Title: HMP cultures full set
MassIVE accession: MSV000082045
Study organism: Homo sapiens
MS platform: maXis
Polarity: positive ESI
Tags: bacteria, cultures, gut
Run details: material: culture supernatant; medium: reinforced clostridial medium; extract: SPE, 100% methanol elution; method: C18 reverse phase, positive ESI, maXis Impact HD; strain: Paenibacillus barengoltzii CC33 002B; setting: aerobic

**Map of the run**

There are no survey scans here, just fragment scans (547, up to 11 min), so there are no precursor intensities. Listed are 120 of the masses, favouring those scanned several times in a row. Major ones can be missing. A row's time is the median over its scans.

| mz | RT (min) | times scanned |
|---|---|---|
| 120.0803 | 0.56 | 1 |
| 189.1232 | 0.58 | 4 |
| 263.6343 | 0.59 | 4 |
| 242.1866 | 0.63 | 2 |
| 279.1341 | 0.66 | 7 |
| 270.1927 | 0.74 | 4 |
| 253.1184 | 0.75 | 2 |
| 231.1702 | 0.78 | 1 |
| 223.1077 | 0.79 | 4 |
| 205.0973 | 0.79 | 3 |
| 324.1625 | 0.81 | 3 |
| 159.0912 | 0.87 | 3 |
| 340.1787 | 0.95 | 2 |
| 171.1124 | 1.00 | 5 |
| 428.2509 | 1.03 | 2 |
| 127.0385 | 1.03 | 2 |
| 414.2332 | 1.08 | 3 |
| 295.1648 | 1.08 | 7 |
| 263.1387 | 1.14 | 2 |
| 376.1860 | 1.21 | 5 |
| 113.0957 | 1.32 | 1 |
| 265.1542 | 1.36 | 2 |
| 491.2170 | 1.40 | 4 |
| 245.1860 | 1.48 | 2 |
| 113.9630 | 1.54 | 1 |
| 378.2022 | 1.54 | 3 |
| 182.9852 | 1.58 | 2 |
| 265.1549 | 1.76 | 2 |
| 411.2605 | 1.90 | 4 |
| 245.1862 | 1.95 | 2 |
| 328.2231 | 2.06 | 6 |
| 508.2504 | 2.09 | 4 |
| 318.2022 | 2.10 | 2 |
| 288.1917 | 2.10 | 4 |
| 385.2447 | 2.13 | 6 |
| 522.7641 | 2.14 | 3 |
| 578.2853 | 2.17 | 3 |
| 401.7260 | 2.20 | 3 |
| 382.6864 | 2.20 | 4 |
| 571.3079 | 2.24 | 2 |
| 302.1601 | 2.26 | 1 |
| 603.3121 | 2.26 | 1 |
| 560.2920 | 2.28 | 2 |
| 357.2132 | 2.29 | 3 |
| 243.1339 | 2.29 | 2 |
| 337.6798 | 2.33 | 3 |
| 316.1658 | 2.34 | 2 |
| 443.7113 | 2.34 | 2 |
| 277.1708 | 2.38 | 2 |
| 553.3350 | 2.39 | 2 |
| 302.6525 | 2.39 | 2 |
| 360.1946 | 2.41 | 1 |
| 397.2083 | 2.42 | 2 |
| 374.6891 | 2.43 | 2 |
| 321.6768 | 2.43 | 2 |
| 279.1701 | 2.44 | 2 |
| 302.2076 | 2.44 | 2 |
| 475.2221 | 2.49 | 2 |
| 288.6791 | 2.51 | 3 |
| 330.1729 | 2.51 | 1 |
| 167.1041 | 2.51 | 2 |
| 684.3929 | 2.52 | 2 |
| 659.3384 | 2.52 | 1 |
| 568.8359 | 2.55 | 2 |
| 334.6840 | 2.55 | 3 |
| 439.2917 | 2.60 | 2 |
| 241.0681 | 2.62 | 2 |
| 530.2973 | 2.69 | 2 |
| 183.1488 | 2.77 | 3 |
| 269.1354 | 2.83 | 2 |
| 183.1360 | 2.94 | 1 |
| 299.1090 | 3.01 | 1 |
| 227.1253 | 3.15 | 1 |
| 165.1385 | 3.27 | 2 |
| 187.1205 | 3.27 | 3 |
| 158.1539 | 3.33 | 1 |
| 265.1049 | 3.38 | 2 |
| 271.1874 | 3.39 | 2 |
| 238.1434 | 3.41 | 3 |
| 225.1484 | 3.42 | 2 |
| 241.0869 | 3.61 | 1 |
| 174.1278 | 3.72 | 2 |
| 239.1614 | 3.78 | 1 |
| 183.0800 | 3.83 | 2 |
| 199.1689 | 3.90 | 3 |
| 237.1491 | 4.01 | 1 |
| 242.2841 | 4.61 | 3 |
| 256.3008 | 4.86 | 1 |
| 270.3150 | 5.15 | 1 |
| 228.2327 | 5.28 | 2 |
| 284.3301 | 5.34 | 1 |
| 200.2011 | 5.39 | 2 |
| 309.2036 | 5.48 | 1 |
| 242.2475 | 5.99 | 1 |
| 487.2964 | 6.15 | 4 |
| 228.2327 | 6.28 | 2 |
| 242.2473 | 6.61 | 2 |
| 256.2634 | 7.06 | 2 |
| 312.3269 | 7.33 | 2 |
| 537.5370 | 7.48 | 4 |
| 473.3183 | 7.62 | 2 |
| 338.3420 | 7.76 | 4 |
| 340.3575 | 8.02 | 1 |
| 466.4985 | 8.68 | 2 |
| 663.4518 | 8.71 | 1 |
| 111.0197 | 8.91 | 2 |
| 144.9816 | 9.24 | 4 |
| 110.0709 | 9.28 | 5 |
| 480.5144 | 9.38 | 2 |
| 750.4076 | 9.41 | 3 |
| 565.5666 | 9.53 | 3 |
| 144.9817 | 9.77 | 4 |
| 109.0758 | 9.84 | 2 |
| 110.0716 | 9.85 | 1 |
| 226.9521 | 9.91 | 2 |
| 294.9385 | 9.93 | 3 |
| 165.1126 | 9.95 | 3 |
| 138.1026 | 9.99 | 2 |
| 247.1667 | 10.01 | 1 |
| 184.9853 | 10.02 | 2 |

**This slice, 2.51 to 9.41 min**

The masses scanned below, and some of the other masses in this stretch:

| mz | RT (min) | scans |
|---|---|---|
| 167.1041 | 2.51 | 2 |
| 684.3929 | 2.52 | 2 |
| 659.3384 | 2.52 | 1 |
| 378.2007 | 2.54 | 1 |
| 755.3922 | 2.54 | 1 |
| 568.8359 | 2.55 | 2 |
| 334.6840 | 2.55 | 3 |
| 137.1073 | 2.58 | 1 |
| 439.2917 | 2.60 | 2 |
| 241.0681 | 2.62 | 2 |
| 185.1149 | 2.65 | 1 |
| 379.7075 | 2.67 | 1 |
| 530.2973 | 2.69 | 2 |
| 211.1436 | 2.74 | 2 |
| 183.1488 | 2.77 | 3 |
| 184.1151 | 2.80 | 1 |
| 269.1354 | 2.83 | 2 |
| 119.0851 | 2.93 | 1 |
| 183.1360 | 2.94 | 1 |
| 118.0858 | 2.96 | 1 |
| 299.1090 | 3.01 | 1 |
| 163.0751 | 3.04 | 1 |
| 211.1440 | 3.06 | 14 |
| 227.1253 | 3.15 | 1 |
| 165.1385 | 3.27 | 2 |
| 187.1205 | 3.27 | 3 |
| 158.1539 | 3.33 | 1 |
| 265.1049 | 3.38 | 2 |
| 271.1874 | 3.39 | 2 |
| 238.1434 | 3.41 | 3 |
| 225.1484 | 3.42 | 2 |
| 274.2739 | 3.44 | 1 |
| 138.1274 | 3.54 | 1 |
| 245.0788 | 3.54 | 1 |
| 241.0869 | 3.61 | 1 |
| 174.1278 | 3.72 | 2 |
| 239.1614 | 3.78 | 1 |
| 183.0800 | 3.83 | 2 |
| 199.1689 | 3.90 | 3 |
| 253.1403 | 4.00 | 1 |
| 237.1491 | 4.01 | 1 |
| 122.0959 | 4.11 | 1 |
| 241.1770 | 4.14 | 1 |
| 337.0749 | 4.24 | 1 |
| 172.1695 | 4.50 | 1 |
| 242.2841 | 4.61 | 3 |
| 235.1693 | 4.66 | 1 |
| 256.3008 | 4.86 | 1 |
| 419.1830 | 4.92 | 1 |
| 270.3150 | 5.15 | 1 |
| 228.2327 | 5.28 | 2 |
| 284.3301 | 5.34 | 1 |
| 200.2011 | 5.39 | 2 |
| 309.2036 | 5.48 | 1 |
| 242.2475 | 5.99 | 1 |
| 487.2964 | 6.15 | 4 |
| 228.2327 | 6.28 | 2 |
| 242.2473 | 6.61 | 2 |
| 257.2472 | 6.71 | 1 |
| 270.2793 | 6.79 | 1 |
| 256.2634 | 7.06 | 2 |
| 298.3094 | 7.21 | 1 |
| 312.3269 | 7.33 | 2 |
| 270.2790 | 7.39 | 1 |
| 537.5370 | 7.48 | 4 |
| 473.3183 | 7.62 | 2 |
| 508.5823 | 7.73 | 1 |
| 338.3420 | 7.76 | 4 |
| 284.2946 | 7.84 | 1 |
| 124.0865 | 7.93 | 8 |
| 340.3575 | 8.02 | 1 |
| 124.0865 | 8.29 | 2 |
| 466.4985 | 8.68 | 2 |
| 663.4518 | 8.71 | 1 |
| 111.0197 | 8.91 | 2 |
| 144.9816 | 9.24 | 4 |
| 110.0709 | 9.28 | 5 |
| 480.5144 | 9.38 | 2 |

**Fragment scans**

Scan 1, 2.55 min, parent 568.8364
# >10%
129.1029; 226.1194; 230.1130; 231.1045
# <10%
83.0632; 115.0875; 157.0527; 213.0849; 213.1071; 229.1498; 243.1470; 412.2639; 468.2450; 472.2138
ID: Low-mass fragments fit 129.1029 C6H13N2O+, 115.0875 C5H11N2O+.

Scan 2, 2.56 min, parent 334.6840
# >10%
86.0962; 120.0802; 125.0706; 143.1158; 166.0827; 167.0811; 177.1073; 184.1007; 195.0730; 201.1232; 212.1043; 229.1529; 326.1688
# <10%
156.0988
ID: Low-mass fragments fit 120.0802 C8H10N+, 86.0962 C5H12N+. Possible markers: 120.0802 (phenylalanine immonium), 86.0962 (leucine or isoleucine immonium).

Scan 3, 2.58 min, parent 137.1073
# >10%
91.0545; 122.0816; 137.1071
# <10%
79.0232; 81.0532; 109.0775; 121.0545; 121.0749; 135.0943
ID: Likely formula C8H12N2 ([M+H]+, ion C8H13N2+).

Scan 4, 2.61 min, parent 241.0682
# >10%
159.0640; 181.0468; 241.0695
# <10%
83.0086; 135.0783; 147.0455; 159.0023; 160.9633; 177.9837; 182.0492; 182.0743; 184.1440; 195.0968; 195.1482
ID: [M+Na]+ of C9H14O6; a weak lead is triacetin, CC(=O)OCC(COC(C)=O)OC(C)=O or something close to it.
Peak assignments: m/z 135.0783 C7H12NaO+ | m/z 159.0640 C7H11O4+ | m/z 181.0468 C7H10NaO4+ | m/z 241.0695 C9H14NaO6+ (precursor)
Possible structures for C9H14O6 [M+Na]+ (probability): triacetin, CC(=O)OCC(COC(C)=O)OC(C)=O (43%) | dimethyl 3-acetyloxypentanedioate, COC(=O)CC(CC(=O)OC)OC(C)=O (8%) | none of these (49%)

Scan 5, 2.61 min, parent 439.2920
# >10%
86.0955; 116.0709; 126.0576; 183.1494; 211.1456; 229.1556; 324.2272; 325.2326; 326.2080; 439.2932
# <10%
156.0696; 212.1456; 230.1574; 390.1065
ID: Likely formula C22H38N4O5 ([M+H]+, ion C22H39N4O5+).
Peak assignments: m/z 86.0955 C5H12N+ | m/z 116.0709 C5H10NO2+ | m/z 183.1494 C10H19N2O+ | m/z 229.1556 C11H21N2O3+ | m/z 324.2272 C17H30N3O3+ | m/z 439.2932 C22H39N4O5+ (precursor)
Possible structures for C22H38N4O5 [M+H]+ (probability): CC(C)CC(N)C(=O)N1CCCC1C(=O)NC(CC(C)C)C(=O)N1CCCC1C(=O)O (in silico) (7%) | CCC(C)C(N)C(=O)N1CCCC1C(=O)NC(CC(C)C)C(=O)N1CCCC1C(=O)O (in silico) (4%) | CCC(C)C(NC(=O)C1CCCN1C(=O)C(N)CC(C)C)C(=O)N1CCCC1C(=O)O (in silico) (3%) | none of these (86%)

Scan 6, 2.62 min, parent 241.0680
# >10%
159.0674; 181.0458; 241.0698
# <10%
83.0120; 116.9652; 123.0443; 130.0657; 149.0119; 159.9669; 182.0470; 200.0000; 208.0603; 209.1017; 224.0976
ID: Neutral losses: C2H4O2 to 181.0458.

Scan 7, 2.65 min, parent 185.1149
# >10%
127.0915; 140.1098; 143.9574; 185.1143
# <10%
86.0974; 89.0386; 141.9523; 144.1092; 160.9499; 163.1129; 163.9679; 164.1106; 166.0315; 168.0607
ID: Unknown.

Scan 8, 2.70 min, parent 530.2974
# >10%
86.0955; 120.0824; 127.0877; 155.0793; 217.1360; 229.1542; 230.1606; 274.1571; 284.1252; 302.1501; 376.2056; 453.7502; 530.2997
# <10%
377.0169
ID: Best ion formula, uncertain: C27H40N5O6+.
Peak assignments: m/z 86.0955 C5H12N+ | m/z 155.0793 C5H9N5O+• | m/z 229.1542 C11H21N2O3+ | m/z 230.1606 C9H20N5O2+ | m/z 274.1571 C20H20N+ | m/z 302.1501 C16H20N3O3+ | m/z 530.2997 C27H40N5O6+ (precursor)
Possible structures for C27H39N5O6 [M+H]+ (probability): CC(C)CC(NC(=O)C1CCCN1C(=O)C(Cc1ccccc1)NC(=O)C1CCCN1C(=O)CN)C(=O)O (14%) | CCC(C)C(NC(=O)C1CCCN1C(=O)C(Cc1ccccc1)NC(=O)C1CCCN1C(=O)CN)C(=O)O (9%) | none of these (77%)

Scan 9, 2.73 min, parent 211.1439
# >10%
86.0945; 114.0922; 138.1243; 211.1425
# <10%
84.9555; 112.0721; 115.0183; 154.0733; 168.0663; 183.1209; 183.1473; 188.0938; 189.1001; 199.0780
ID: Ion formula C11H19N2O2+; adduct and structure open.

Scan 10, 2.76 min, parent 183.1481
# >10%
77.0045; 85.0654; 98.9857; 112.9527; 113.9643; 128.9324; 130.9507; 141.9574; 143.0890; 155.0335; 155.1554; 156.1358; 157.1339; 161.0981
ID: Ion formula C10H19N2O+; adduct and structure open. This scan alone may not settle the call. Some main peaks are unassigned, so the spectrum may be mixed.

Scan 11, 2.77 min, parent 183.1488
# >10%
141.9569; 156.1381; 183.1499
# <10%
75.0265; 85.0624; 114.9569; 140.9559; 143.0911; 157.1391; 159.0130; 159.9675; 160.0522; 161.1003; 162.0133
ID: Likely formula C10H18N2O ([M+H]+, ion C10H19N2O+). This scan alone may not settle the call.
Peak assignments: m/z 156.1381 C9H18NO+ | m/z 183.1499 C10H19N2O+ (precursor)

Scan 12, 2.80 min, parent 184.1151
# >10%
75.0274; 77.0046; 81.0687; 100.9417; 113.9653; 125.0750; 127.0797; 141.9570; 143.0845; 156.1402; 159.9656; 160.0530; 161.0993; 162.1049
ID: Best ion formula, uncertain: C10H18NS+. This scan alone may not settle the call. Some main peaks are unassigned, so the spectrum may be mixed.

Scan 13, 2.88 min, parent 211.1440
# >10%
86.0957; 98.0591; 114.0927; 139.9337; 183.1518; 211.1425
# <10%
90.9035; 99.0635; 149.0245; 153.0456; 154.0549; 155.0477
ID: Ion formula C11H19N2O2+; adduct and structure open.

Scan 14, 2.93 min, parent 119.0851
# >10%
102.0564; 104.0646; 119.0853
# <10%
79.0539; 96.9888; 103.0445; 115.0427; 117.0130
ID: Best ion formula, uncertain: C9H11+. This scan alone may not settle the call.

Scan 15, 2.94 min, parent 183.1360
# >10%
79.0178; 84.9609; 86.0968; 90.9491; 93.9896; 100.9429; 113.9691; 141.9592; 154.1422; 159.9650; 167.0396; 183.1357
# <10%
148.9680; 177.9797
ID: Not annotated.

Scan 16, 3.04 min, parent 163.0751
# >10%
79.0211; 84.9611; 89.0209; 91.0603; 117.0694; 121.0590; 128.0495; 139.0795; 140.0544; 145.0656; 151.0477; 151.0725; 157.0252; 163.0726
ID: Likely formula C10H10O2 ([M+H]+, ion C10H11O2+).

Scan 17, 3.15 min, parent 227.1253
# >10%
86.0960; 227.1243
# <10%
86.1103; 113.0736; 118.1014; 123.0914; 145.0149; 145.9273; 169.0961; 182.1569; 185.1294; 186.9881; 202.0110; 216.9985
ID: Low-mass fragments fit 123.0914 C7H11N2+, 86.0960 C5H12N+. Possible markers: 86.0960 (leucine or isoleucine immonium).

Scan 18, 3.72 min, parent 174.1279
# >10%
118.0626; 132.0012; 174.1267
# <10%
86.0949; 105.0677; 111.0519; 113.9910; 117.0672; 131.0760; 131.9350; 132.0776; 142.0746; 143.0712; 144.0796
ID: Likely formula C12H15N ([M+H]+, ion C12H16N+).

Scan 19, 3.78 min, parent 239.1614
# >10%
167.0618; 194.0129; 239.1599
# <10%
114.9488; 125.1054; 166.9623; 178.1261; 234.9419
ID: Best ion formula, uncertain: C12H24NaO3+. Another ion of the same compound would help confirm this.

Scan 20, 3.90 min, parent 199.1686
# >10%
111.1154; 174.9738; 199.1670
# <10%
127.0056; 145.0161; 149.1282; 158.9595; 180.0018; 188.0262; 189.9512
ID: Likely formula C12H22O2 ([M+H]+, ion C12H23O2+).
Peak assignments: m/z 111.1154 C8H15+ | m/z 199.1670 C12H23O2+ (precursor)

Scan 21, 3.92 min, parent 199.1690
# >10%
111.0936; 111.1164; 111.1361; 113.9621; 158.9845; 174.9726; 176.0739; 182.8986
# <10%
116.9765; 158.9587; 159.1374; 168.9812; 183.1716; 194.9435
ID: Likely formula C12H22O2 ([M+H]+, ion C12H23O2+).
Peak assignments: m/z 111.1164 C8H15+ | m/z 159.1374 C9H19O2+

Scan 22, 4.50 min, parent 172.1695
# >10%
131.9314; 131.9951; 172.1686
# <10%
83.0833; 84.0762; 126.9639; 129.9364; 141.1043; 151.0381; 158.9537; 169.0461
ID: Best ion formula, uncertain: C10H22NO+.

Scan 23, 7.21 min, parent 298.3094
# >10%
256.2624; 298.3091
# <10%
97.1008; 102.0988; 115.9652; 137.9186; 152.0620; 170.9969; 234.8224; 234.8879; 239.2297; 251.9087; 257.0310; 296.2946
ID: Best ion formula, uncertain: C19H40NO+. This scan alone may not settle the call.

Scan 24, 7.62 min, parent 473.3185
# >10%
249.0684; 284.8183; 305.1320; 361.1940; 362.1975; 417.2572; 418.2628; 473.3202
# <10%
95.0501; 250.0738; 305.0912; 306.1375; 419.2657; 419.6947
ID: Likely formula C29H45O3P ([M+H]+, ion C29H46O3P+). Likely class: Benzene and substituted derivatives.
Peak assignments: m/z 361.1940 C21H30O3P+ | m/z 417.2572 C25H38O3P+ | m/z 473.3202 C29H46O3P+ (precursor)
Possible structures for C29H45O3P [M+H]+ (probability): CC(C)(C)c1ccc(OP(C)(=O)Oc2ccc(C(C)(C)C)cc2C(C)(C)C)c(C(C)(C)C)c1 (25%) | bis(2,4-ditert-butylphenyl) methyl phosphite, COP(Oc1ccc(C(C)(C)C)cc1C(C)(C)C)Oc1ccc(C(C)(C)C)cc1C(C)(C)C (14%) | Cc1cc(C(C)(C)C)c(OP(O)Oc2ccc(C(C)(C)C)cc2C(C)(C)C)c(C(C)(C)C)c1 (11%) | none of these (50%)

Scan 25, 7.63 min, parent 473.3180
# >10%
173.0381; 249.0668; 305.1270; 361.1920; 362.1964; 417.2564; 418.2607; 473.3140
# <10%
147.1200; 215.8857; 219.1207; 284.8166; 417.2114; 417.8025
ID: Likely formula C29H45O3P ([M+H]+, ion C29H46O3P+). Likely class: Benzene and substituted derivatives.
Peak assignments: m/z 249.0668 C13H14O3P+ | m/z 305.1270 C17H22O3P+ | m/z 361.1920 C21H30O3P+ | m/z 417.2564 C25H38O3P+ | m/z 473.3140 C29H46O3P+ (precursor)
Possible structures for C29H45O3P [M+H]+ (probability): CC(C)(C)c1ccc(OP(C)(=O)Oc2ccc(C(C)(C)C)cc2C(C)(C)C)c(C(C)(C)C)c1 (25%) | bis(2,4-ditert-butylphenyl) methyl phosphite, COP(Oc1ccc(C(C)(C)C)cc1C(C)(C)C)Oc1ccc(C(C)(C)C)cc1C(C)(C)C (14%) | Cc1cc(C(C)(C)C)c(OP(O)Oc2ccc(C(C)(C)C)cc2C(C)(C)C)c(C(C)(C)C)c1 (11%) | none of these (50%)

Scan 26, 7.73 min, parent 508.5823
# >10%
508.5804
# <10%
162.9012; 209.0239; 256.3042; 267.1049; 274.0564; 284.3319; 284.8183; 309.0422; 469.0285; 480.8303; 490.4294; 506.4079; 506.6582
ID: Best ion formula, uncertain: C35H74N+.

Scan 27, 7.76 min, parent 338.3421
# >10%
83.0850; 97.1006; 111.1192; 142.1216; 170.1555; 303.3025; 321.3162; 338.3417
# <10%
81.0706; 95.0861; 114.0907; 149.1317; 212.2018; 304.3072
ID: Likely formula C22H43NO ([M+H]+, ion C22H44NO+).
Peak assignments: m/z 81.0706 C6H9+ | m/z 83.0850 C6H11+ | m/z 95.0861 C7H11+ | m/z 97.1006 C7H13+ | m/z 114.0907 C6H12NO+ | m/z 142.1216 C8H16NO+ | m/z 149.1317 C11H17+ | m/z 212.2018 C13H26NO+ | m/z 303.3025 C22H39+ | m/z 321.3162 C22H41O+ | m/z 338.3417 C22H44NO+ (precursor)

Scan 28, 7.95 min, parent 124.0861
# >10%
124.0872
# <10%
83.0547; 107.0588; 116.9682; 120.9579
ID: Ion formula C6H10N3+; adduct and structure open. This scan alone may not settle the call.

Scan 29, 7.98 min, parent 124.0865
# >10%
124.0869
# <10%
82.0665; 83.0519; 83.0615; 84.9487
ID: Ion formula C6H10N3+; adduct and structure open. This scan alone may not settle the call.

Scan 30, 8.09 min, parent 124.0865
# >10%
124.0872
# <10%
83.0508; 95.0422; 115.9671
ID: Best ion formula, uncertain: C6H10N3+.

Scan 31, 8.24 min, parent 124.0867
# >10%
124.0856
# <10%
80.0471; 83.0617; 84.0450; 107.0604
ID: Ion formula C6H10N3+; adduct and structure open. This scan alone may not settle the call.

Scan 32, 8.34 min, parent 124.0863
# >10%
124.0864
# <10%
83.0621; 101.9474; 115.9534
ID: Best ion formula, uncertain: C6H10N3+.

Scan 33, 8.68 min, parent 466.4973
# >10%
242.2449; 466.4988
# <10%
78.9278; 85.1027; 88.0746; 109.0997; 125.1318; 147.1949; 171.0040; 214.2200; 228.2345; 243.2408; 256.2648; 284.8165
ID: Best ion formula, uncertain: C31H64NO+.

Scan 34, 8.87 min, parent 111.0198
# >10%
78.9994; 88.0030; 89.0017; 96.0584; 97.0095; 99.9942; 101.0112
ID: Best ion formula, uncertain: C2H8O3P+. This scan alone may not settle the call. Some main peaks are unassigned, so the spectrum may be mixed.

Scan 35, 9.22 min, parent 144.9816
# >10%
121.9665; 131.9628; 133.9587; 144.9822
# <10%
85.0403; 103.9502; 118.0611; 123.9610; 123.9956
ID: Reads as inorganic or metal-containing ion.

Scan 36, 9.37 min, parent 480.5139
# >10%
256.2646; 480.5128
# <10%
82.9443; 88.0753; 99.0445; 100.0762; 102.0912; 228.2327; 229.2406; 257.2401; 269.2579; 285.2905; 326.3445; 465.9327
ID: Best ion formula, uncertain: C32H66NO+.

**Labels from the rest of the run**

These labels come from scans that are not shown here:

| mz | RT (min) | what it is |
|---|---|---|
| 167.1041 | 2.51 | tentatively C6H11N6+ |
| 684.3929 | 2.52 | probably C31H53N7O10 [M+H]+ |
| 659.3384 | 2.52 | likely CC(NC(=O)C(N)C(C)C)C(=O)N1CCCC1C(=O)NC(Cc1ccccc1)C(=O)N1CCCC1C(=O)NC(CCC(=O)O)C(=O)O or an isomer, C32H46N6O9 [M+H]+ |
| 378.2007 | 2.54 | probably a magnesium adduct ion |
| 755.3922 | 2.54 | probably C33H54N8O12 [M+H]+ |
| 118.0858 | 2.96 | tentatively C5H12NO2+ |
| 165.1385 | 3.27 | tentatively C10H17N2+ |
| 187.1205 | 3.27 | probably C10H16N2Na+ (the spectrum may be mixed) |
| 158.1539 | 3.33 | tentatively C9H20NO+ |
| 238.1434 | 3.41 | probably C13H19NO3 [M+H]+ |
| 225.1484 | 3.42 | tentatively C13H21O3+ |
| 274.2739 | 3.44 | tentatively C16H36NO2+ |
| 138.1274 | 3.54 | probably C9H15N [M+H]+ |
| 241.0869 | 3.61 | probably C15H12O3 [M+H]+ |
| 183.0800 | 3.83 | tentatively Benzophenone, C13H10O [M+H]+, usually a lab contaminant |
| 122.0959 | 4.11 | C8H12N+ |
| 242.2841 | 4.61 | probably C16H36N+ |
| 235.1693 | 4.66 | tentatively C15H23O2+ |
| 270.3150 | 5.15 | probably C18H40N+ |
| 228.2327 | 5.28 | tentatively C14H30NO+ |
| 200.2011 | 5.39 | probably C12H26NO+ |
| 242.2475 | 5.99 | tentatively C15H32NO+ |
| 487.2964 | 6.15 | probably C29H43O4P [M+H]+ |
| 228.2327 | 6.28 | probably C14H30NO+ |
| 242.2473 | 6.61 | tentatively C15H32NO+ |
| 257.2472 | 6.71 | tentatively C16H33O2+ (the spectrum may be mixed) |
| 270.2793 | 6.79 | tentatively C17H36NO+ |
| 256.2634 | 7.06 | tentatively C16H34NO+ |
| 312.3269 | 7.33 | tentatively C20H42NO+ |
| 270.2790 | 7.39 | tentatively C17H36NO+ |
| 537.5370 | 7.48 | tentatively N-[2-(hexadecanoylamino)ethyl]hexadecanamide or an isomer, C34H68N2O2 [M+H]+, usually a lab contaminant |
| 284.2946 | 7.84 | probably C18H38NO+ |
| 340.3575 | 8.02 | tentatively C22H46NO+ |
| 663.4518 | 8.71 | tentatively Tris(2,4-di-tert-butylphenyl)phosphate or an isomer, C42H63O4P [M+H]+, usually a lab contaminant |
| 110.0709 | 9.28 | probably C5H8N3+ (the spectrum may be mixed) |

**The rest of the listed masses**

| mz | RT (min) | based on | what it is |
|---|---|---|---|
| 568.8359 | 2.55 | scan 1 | unassigned |
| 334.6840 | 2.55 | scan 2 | unassigned |
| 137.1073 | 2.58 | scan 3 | probably C8H12N2 [M+H]+ |
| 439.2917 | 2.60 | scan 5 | probably C22H38N4O5 [M+H]+ |
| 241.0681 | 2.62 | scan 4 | tentatively triacetin or an isomer, C9H14O6 [M+Na]+ |
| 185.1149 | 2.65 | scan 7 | unassigned |
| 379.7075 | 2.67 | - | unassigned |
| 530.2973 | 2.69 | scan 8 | tentatively C27H40N5O6+ |
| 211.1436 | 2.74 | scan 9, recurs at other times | probably C11H19N2O2+ (perhaps background, or a peak's tail) |
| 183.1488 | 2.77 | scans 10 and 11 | probably C10H18N2O [M+H]+ |
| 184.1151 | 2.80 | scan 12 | tentatively C10H18NS+ (the spectrum may be mixed) |
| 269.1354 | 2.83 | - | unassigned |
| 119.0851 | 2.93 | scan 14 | tentatively C9H11+ |
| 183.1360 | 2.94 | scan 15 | unassigned |
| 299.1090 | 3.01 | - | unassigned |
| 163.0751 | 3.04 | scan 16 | probably C10H10O2 [M+H]+ |
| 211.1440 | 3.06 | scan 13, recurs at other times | probably C11H19N2O2+ (perhaps background, or a peak's tail) |
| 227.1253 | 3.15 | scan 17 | unassigned |
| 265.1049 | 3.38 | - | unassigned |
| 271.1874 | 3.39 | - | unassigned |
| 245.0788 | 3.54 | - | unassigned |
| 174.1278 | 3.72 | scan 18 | probably C12H15N [M+H]+ |
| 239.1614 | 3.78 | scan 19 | tentatively C12H24NaO3+ |
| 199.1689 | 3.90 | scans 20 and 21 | probably C12H22O2 [M+H]+ |
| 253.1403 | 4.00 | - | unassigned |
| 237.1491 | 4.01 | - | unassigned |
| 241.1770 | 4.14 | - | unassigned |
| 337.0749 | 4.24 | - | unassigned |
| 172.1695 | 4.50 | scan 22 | tentatively C10H22NO+ |
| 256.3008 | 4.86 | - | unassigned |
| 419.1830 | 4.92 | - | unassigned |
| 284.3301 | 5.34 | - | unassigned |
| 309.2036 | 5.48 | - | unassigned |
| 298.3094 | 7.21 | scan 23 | tentatively C19H40NO+ |
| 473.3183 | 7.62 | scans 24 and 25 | probably C29H45O3P [M+H]+ |
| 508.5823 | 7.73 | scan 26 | tentatively C35H74N+ |
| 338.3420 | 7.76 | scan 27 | probably C22H43NO [M+H]+ |
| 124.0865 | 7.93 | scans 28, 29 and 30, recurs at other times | probably C6H10N3+ (perhaps background, or a peak's tail) |
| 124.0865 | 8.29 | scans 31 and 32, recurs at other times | probably C6H10N3+ (perhaps background, or a peak's tail) |
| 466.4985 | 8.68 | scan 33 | tentatively C31H64NO+ |
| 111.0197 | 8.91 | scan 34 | tentatively C2H8O3P+ (the spectrum may be mixed) |
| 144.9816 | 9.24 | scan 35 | probably an inorganic or metal-containing ion |
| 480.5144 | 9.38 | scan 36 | tentatively C32H66NO+ |